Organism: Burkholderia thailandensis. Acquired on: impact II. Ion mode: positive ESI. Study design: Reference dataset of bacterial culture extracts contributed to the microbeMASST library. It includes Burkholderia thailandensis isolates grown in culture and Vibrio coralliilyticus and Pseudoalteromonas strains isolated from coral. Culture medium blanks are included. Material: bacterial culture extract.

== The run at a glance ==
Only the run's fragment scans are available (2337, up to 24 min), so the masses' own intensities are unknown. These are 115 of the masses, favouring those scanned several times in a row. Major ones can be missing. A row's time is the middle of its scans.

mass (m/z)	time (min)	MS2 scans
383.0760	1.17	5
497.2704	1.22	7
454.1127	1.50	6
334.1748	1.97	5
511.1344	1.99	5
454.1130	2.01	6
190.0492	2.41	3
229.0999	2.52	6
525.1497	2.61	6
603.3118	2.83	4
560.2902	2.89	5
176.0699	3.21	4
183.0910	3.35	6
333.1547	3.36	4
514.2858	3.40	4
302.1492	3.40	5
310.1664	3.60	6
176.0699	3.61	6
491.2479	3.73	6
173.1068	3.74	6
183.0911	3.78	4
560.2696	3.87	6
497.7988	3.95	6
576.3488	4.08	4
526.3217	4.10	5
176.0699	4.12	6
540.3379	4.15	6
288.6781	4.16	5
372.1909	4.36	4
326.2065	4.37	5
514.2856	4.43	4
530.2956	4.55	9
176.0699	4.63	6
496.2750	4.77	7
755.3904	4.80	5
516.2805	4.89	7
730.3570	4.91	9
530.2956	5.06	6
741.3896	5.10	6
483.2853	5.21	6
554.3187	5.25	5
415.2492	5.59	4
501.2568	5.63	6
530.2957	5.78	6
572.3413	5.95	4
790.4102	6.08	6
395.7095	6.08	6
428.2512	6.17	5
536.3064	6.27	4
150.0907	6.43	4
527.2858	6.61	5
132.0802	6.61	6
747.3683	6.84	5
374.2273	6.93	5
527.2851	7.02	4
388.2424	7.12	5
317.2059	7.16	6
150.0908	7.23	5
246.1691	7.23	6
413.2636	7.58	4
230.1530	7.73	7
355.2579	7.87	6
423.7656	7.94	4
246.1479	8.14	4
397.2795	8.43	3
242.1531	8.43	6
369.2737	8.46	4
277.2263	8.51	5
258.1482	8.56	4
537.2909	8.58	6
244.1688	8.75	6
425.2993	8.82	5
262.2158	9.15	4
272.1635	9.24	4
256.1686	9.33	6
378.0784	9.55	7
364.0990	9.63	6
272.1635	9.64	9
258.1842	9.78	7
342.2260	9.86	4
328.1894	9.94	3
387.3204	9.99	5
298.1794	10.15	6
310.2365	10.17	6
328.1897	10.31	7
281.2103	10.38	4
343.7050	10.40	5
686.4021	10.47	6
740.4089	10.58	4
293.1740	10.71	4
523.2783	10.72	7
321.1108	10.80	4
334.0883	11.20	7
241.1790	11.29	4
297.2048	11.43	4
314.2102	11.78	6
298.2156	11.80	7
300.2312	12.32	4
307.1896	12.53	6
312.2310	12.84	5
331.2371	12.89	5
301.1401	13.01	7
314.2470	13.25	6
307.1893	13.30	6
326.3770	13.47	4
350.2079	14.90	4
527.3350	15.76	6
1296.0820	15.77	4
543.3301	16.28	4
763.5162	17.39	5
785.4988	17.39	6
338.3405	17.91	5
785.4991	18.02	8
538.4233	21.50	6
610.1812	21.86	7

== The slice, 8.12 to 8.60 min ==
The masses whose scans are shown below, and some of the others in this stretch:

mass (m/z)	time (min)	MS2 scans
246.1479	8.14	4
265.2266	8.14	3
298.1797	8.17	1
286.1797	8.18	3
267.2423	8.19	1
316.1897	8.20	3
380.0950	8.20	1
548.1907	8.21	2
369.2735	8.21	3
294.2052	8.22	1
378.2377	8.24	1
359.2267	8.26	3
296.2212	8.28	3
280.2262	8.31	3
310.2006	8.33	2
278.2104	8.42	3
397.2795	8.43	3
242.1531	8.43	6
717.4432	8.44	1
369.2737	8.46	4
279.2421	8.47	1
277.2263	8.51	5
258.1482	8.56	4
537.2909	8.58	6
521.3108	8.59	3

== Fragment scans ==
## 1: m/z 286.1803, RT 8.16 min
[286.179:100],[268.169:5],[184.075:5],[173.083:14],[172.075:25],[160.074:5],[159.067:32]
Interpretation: C18H24NO2+; most likely C18H23NO2 as [M+H]+. No structure assigned. Confidence 1.00. Likely class: Quinolines and derivatives.
Ranked candidates for C18H23NO2 [M+H]+:
  CCCCCCC(=O)CCc1cc(=O)c2ccccc2[nH]1 (in silico): 15%
  3-methyl-2-octanoyl-1H-quinolin-4-one, CCCCCCCC(=O)c1[nH]c2ccccc2c(=O)c1C: 6%
  CC(=O)CCCCCCCc1cc(=O)c2ccccc2[nH]1: 3%
  none of these: 76%
Peaks:
  159.067 C10H9NO+•
  160.074 C10H10NO+
  172.075 C11H10NO+
  173.083 C11H11NO+•
  184.075 C12H10NO+
  268.169 C18H22NO+
  286.179 precursor

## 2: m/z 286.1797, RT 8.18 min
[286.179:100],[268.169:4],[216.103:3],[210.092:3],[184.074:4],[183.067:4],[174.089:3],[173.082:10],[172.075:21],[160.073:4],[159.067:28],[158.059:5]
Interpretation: C18H24NO2+; most likely C18H23NO2 as [M+H]+. No structure assigned. Confidence 0.99. Likely class: Quinolines and derivatives.
Ranked candidates for C18H23NO2 [M+H]+:
  CCCCCCC(=O)CCc1cc(=O)c2ccccc2[nH]1 (in silico): 15%
  3-methyl-2-octanoyl-1H-quinolin-4-one, CCCCCCCC(=O)c1[nH]c2ccccc2c(=O)c1C: 6%
  CC(=O)CCCCCCCc1cc(=O)c2ccccc2[nH]1: 3%
  none of these: 76%
Peaks:
  158.059 C10H8NO+
  159.067 C10H9NO+•
  172.075 C11H10NO+
  173.082 C11H11NO+•
  183.067 C12H9NO+•
  268.169 C18H22NO+
  286.179 precursor

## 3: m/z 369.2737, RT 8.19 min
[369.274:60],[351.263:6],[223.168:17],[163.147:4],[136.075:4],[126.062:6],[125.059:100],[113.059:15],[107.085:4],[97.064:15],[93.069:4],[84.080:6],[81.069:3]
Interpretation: C20H37N2O4+; most likely C20H36N2O4 as [M+H]+. No structure assigned. Confidence 0.77.
Peaks:
  84.080 C5H10N+
  93.069 C7H9+
  97.064 C6H9O+
  107.085 C8H11+
  113.059 C6H9O2+
  125.059 C7H9O2+
  136.075 C8H10NO+
  223.168 C14H23O2+
  351.263 C20H35N2O3+
  369.274 precursor

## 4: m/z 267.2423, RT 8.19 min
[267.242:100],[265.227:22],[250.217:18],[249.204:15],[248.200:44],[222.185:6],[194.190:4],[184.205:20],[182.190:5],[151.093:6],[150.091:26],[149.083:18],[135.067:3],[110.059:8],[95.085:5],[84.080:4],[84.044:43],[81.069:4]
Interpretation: Precursor loses NH3 to 250.217, C2H7N to 222.185. Ranked ion formulas (unconfirmed): C16H31N2O+ 0.81. If C16H31N2O+: fragment formulas: 222.185 C14H24NO+, 194.190 C13H24N+, 184.205 C12H26N+, 182.190 C12H24N+, 110.059 C6H8NO+, 95.085 C7H11+, 84.080 C5H10N+, 84.044 C4H6NO+, 81.069 C6H9+. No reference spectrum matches.

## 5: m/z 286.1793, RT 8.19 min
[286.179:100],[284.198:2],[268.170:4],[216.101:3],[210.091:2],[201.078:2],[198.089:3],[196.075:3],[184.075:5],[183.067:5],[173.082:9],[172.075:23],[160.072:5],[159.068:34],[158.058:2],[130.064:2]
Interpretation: C18H24NO2+; most likely C18H23NO2 as [M+H]+. No structure assigned. Confidence 0.99. Likely class: Quinolines and derivatives.
Ranked candidates for C18H23NO2 [M+H]+:
  CCCCCCC(=O)CCc1cc(=O)c2ccccc2[nH]1 (in silico): 15%
  3-methyl-2-octanoyl-1H-quinolin-4-one, CCCCCCCC(=O)c1[nH]c2ccccc2c(=O)c1C: 6%
  CC(=O)CCCCCCCc1cc(=O)c2ccccc2[nH]1: 3%
  none of these: 76%
Peaks:
  130.064 C9H8N+
  159.068 C10H9NO+•
  172.075 C11H10NO+
  183.067 C12H9NO+•
  184.075 C12H10NO+
  216.101 C13H14NO2+
  286.179 precursor

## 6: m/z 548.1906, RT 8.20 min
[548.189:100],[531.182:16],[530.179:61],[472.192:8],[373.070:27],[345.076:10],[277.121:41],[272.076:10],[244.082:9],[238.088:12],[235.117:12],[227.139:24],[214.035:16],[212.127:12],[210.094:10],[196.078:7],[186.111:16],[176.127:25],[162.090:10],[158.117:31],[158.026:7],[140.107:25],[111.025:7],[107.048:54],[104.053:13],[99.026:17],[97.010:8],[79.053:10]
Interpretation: C23H38N3O6S3+; most likely C23H37N3O6S3 as [M+H]+. No structure assigned. Confidence 0.98. Likely class: Peptidomimetics.
Peaks:
  79.053 C6H7+
  97.010 C5H5S+
  99.026 C5H7S+
  104.053 C4H10NS+
  107.048 C7H7O+
  111.025 C6H7S+
  140.107 C8H14NO+
  158.026 C6H8NO2S+
  158.117 C8H16NO2+
  162.090 C10H12NO+
  176.127 C8H18NO3+
  186.111 C9H16NO3+
  196.078 C10H14NOS+
  210.094 C11H16NOS+
  212.127 C11H18NO3+
  214.035 C9H12NOS2+
  227.139 C11H19N2O3+
  238.088 C12H16NO2S+
  244.082 C11H18NOS2+
  272.076 C12H18NO2S2+
  345.076 C14H21N2O2S3+
  373.070 C15H21N2O3S3+
  472.192 C21H34N3O5S2+
  530.179 C23H36N3O5S3+
  548.189 precursor

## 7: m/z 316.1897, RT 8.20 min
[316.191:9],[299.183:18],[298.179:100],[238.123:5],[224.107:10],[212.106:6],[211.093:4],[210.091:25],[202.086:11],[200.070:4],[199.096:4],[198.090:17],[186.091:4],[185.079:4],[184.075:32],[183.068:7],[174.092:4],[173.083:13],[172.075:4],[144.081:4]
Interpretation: Formula only (level 4): C19H25NO3, [M+H]+.
Peaks:
  144.081 C10H10N+
  172.075 C11H10NO+
  173.083 C11H11NO+•
  184.075 C12H10NO+
  186.091 C12H12NO+
  198.090 C13H12NO+
  202.086 C12H12NO2+
  212.106 C14H14NO+
  238.123 C16H16NO+
  298.179 C19H24NO2+
  316.191 precursor

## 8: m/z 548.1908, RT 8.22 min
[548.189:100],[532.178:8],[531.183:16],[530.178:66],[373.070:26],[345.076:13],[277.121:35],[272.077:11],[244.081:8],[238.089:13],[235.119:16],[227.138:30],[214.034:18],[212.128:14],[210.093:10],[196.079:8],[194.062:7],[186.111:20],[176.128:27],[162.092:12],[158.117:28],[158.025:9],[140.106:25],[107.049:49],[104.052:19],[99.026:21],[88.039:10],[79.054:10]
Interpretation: C23H38N3O6S3+; most likely C23H37N3O6S3 as [M+H]+. No structure assigned. Confidence 0.98. Likely class: Peptidomimetics.
Peaks:
  79.054 C6H7+
  88.039 C3H6NO2+
  99.026 C5H7S+
  104.052 C4H10NS+
  107.049 C7H7O+
  140.106 C8H14NO+
  158.117 C8H16NO2+
  176.128 C8H18NO3+
  186.111 C9H16NO3+
  194.062 C10H12NOS+
  196.079 C10H14NOS+
  210.093 C11H16NOS+
  212.128 C11H18NO3+
  227.138 C11H19N2O3+
  235.119 C13H17NO3+•
  238.089 C12H16NO2S+
  272.077 C12H18NO2S2+
  345.076 C14H21N2O2S3+
  373.070 C15H21N2O3S3+
  530.178 C23H36N3O5S3+
  548.189 precursor

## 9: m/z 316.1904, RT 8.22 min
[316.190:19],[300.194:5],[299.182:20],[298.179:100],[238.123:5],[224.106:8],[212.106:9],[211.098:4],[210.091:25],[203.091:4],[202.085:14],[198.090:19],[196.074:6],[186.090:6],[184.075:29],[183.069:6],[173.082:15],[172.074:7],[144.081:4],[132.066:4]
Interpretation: C19H26NO3+; most likely C19H25NO3 as [M+H]+. No structure assigned. Confidence 0.91.
Peaks:
  144.081 C10H10N+
  172.074 C11H10NO+
  173.082 C11H11NO+•
  184.075 C12H10NO+
  186.090 C12H12NO+
  198.090 C13H12NO+
  202.085 C12H12NO2+
  212.106 C14H14NO+
  238.123 C16H16NO+
  298.179 C19H24NO2+
  316.190 precursor

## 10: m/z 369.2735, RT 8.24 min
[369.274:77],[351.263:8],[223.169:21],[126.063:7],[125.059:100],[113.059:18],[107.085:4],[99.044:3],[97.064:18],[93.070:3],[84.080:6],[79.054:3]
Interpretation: C20H37N2O4+; most likely C20H36N2O4 as [M+H]+. No structure assigned. Confidence 0.77.
Peaks:
  84.080 C5H10N+
  97.064 C6H9O+
  113.059 C6H9O2+
  125.059 C7H9O2+
  223.169 C14H23O2+
  351.263 C20H35N2O3+
  369.274 precursor

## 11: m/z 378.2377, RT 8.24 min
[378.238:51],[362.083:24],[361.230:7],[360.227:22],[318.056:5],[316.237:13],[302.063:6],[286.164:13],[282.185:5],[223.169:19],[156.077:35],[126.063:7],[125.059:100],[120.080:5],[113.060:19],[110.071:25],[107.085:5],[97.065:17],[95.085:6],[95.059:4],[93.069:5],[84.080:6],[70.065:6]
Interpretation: C20H32N3O4+; most likely C20H31N3O4 as [M+H]+. No structure assigned. Confidence 0.71. Likely class: Carboxylic acids and derivatives.
Peaks:
  70.065 C4H8N+
  84.080 C5H10N+
  93.069 C7H9+
  95.085 C7H11+
  97.065 C6H9O+
  107.085 C8H11+
  110.071 C5H8N3+
  113.060 C6H9O2+
  120.080 C8H10N+
  125.059 C7H9O2+
  156.077 C6H10N3O2+
  223.169 C14H23O2+
  282.185 C19H24NO+
  316.237 C19H30N3O+
  360.227 C20H30N3O3+
  378.238 precursor

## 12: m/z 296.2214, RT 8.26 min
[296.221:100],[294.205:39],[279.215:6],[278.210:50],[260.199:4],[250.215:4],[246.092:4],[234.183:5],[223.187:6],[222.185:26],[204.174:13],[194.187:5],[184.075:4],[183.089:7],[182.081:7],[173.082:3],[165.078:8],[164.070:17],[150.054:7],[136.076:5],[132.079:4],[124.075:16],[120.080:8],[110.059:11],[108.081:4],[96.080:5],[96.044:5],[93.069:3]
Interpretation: C17H30NO3+; most likely C17H29NO3 as [M+H]+. No structure assigned. Confidence 0.85.
Peaks:
  93.069 C7H9+
  96.044 C5H6NO+
  96.080 C6H10N+
  108.081 C7H10N+
  110.059 C6H8NO+
  120.080 C8H10N+
  124.075 C7H10NO+
  132.079 C9H10N+
  136.076 C8H10NO+
  150.054 C8H8NO2+
  165.078 C9H11NO2+•
  182.081 C9H12NO3+
  183.089 C9H13NO3+•
  204.174 C14H22N+
  222.185 C14H24NO+
  250.215 C16H28NO+
  278.210 C17H28NO2+
  296.221 precursor

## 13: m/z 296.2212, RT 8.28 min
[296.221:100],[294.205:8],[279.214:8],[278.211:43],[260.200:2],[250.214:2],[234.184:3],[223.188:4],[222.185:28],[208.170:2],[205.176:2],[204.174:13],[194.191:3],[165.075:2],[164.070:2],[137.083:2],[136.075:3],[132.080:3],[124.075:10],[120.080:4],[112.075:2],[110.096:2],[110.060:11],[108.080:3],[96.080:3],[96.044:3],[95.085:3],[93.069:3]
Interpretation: Composition C17H30NO3+; not identified further. Confidence 0.99.
Peaks:
  93.069 C7H9+
  95.085 C7H11+
  96.044 C5H6NO+
  96.080 C6H10N+
  108.080 C7H10N+
  110.060 C6H8NO+
  110.096 C7H12N+
  112.075 C6H10NO+
  120.080 C8H10N+
  124.075 C7H10NO+
  132.080 C9H10N+
  136.075 C8H10NO+
  204.174 C14H22N+
  222.185 C14H24NO+
  234.184 C15H24NO+
  260.200 C17H26NO+
  278.211 C17H28NO2+
  296.221 precursor

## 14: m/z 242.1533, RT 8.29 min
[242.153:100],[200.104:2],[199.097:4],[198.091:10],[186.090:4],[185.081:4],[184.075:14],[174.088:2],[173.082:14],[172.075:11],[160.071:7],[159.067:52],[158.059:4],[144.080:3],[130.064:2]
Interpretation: Composition C16H20NO+; not identified further. Confidence 1.00. Likely class: Quinolines and derivatives.
Peaks:
  144.080 C10H10N+
  158.059 C10H8NO+
  159.067 C10H9NO+•
  172.075 C11H10NO+
  173.082 C11H11NO+•
  184.075 C12H10NO+
  186.090 C12H12NO+
  198.091 C13H12NO+
  242.153 precursor

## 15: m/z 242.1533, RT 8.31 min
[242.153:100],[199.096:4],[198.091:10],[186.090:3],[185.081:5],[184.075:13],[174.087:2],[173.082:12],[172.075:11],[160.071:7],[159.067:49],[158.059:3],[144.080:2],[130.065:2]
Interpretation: Composition C16H20NO+; not identified further. Confidence 1.00. Likely class: Quinolines and derivatives.
Peaks:
  130.065 C9H8N+
  144.080 C10H10N+
  158.059 C10H8NO+
  159.067 C10H9NO+•
  172.075 C11H10NO+
  173.082 C11H11NO+•
  184.075 C12H10NO+
  186.090 C12H12NO+
  198.091 C13H12NO+
  242.153 precursor

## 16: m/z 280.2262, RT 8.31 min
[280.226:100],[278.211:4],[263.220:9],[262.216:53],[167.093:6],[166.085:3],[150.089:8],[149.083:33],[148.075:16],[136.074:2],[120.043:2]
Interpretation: C17H30NO2+; most likely C17H29NO2 as [M+H]+. No structure assigned. Confidence 0.88.
Peaks:
  148.075 C9H10NO+
  149.083 C9H11NO+•
  166.085 C9H12NO2+
  167.093 C9H13NO2+•
  262.216 C17H28NO+
  280.226 precursor

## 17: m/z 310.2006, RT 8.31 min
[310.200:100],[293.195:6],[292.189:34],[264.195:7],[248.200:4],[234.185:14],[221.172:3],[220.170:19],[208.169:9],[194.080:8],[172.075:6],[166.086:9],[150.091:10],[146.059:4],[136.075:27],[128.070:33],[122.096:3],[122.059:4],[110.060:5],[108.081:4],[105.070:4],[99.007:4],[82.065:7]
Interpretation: Composition C17H28NO4+; not identified further. Confidence 0.99.
Peaks:
  82.065 C5H8N+
  99.007 C4H3O3+
  105.070 C8H9+
  108.081 C7H10N+
  110.060 C6H8NO+
  122.059 C7H8NO+
  122.096 C8H12N+
  128.070 C6H10NO2+
  136.075 C8H10NO+
  146.059 C9H8NO+
  150.091 C9H12NO+
  166.086 C9H12NO2+
  194.080 C10H12NO3+
  208.169 C13H22NO+
  234.185 C15H24NO+
  248.200 C16H26NO+
  264.195 C16H26NO2+
  292.189 C17H26NO3+
  310.200 precursor

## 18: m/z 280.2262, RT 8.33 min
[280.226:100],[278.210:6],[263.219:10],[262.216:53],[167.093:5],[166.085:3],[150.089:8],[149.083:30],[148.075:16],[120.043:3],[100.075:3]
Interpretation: C17H30NO2+; most likely C17H29NO2 as [M+H]+. No structure assigned. Confidence 0.88.
Peaks:
  100.075 C5H10NO+
  120.043 C7H6NO+
  148.075 C9H10NO+
  149.083 C9H11NO+•
  166.085 C9H12NO2+
  262.216 C17H28NO+
  280.226 precursor

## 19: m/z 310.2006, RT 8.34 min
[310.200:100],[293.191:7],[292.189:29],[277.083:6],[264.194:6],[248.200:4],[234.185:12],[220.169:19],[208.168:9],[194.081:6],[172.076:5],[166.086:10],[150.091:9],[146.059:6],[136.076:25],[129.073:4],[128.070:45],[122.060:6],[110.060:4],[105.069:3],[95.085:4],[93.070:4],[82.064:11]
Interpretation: Composition C17H28NO4+; not identified further. Confidence 0.99.
Peaks:
  82.064 C5H8N+
  93.070 C7H9+
  95.085 C7H11+
  105.069 C8H9+
  110.060 C6H8NO+
  122.060 C7H8NO+
  128.070 C6H10NO2+
  136.076 C8H10NO+
  146.059 C9H8NO+
  150.091 C9H12NO+
  166.086 C9H12NO2+
  194.081 C10H12NO3+
  208.168 C13H22NO+
  220.169 C14H22NO+
  234.185 C15H24NO+
  248.200 C16H26NO+
  292.189 C17H26NO3+
  310.200 precursor

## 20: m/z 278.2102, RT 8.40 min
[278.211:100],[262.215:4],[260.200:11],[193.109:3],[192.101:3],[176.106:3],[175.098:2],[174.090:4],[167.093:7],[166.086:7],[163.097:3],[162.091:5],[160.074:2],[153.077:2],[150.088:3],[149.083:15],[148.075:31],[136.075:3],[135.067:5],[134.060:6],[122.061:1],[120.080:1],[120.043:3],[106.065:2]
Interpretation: Composition C17H28NO2+; not identified further. Confidence 1.00.
Peaks:
  106.065 C7H8N+
  120.043 C7H6NO+
  120.080 C8H10N+
  134.060 C8H8NO+
  135.067 C8H9NO+•
  136.075 C8H10NO+
  148.075 C9H10NO+
  149.083 C9H11NO+•
  162.091 C10H12NO+
  166.086 C9H12NO2+
  167.093 C9H13NO2+•
  176.106 C11H14NO+
  192.101 C11H14NO2+
  260.200 C17H26NO+
  278.211 precursor

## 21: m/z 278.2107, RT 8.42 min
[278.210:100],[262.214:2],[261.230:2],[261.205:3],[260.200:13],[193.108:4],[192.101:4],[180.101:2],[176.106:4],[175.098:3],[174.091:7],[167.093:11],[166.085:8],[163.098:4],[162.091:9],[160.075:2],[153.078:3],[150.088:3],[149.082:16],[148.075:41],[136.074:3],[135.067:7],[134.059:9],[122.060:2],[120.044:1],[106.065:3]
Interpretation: Composition C17H28NO2+; not identified further. Confidence 1.00.
Peaks:
  106.065 C7H8N+
  122.060 C7H8NO+
  134.059 C8H8NO+
  135.067 C8H9NO+•
  136.074 C8H10NO+
  148.075 C9H10NO+
  149.082 C9H11NO+•
  162.091 C10H12NO+
  166.085 C9H12NO2+
  167.093 C9H13NO2+•
  176.106 C11H14NO+
  180.101 C10H14NO2+
  192.101 C11H14NO2+
  260.200 C17H26NO+
  278.210 precursor

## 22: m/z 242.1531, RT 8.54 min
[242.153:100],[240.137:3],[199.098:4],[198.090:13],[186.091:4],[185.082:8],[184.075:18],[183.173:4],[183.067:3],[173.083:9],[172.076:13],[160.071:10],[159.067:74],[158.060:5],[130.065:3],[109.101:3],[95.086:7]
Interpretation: [M+H]+, C16H19NO, CCCCC=CCc1cc(=O)c2ccccc2[nH]1, 2-(hept-2-en-1-yl)quinolin-4(1H)-one [level 2]. (Organoheterocyclic compounds > Quinolines and derivatives).
Peaks:
  130.065 C9H8N+
  158.060 C10H8NO+ (*Cc1cc(=O)c2ccccc2[nH]1)
  159.067 C10H9NO+•
  172.076 C11H10NO+
  173.083 C11H11NO+•
  184.075 C12H10NO+ (*C=CCc1cc(=O)c2ccccc2[nH]1)
  186.091 C12H12NO+ (*C=CCc1cc(=O)c2ccccc2[nH]1)
  198.090 C13H12NO+
  242.153 precursor

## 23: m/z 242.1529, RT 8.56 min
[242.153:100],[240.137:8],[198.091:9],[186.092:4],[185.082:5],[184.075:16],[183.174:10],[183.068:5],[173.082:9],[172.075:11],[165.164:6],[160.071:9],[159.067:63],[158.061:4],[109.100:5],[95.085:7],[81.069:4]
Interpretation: Composition C16H20NO+; not identified further. Confidence 1.00. Likely class: Quinolines and derivatives.
Peaks:
  81.069 C6H9+
  95.085 C7H11+
  109.100 C8H13+
  159.067 C10H9NO+•
  172.075 C11H10NO+
  173.082 C11H11NO+•
  184.075 C12H10NO+
  198.091 C13H12NO+
  242.153 precursor

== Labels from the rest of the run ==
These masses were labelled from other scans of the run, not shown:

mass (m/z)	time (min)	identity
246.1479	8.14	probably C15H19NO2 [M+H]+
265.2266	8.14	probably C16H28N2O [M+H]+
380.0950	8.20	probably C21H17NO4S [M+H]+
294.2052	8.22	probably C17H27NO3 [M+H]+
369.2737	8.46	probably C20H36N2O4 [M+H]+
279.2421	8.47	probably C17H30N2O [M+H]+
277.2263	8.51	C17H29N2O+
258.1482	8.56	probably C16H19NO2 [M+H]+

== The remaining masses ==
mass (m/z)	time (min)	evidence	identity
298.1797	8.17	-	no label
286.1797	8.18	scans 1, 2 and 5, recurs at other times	probably C18H23NO2 [M+H]+ (perhaps background, or a peak's tail)
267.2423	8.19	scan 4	no label
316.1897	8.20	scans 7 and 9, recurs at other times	probably C19H25NO3 [M+H]+ (perhaps background, or a peak's tail)
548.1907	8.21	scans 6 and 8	probably C23H37N3O6S3 [M+H]+
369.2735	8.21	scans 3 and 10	probably C20H36N2O4 [M+H]+
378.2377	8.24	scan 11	probably C20H31N3O4 [M+H]+
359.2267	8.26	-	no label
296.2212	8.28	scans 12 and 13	probably C17H29NO3 [M+H]+
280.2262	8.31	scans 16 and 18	probably C17H29NO2 [M+H]+
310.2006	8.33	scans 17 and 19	C17H28NO4+
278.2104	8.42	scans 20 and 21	C17H28NO2+
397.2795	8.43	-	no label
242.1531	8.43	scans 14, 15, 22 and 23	putatively 2-(hept-2-en-1-yl)quinolin-4(1H)-one, C16H19NO [M+H]+
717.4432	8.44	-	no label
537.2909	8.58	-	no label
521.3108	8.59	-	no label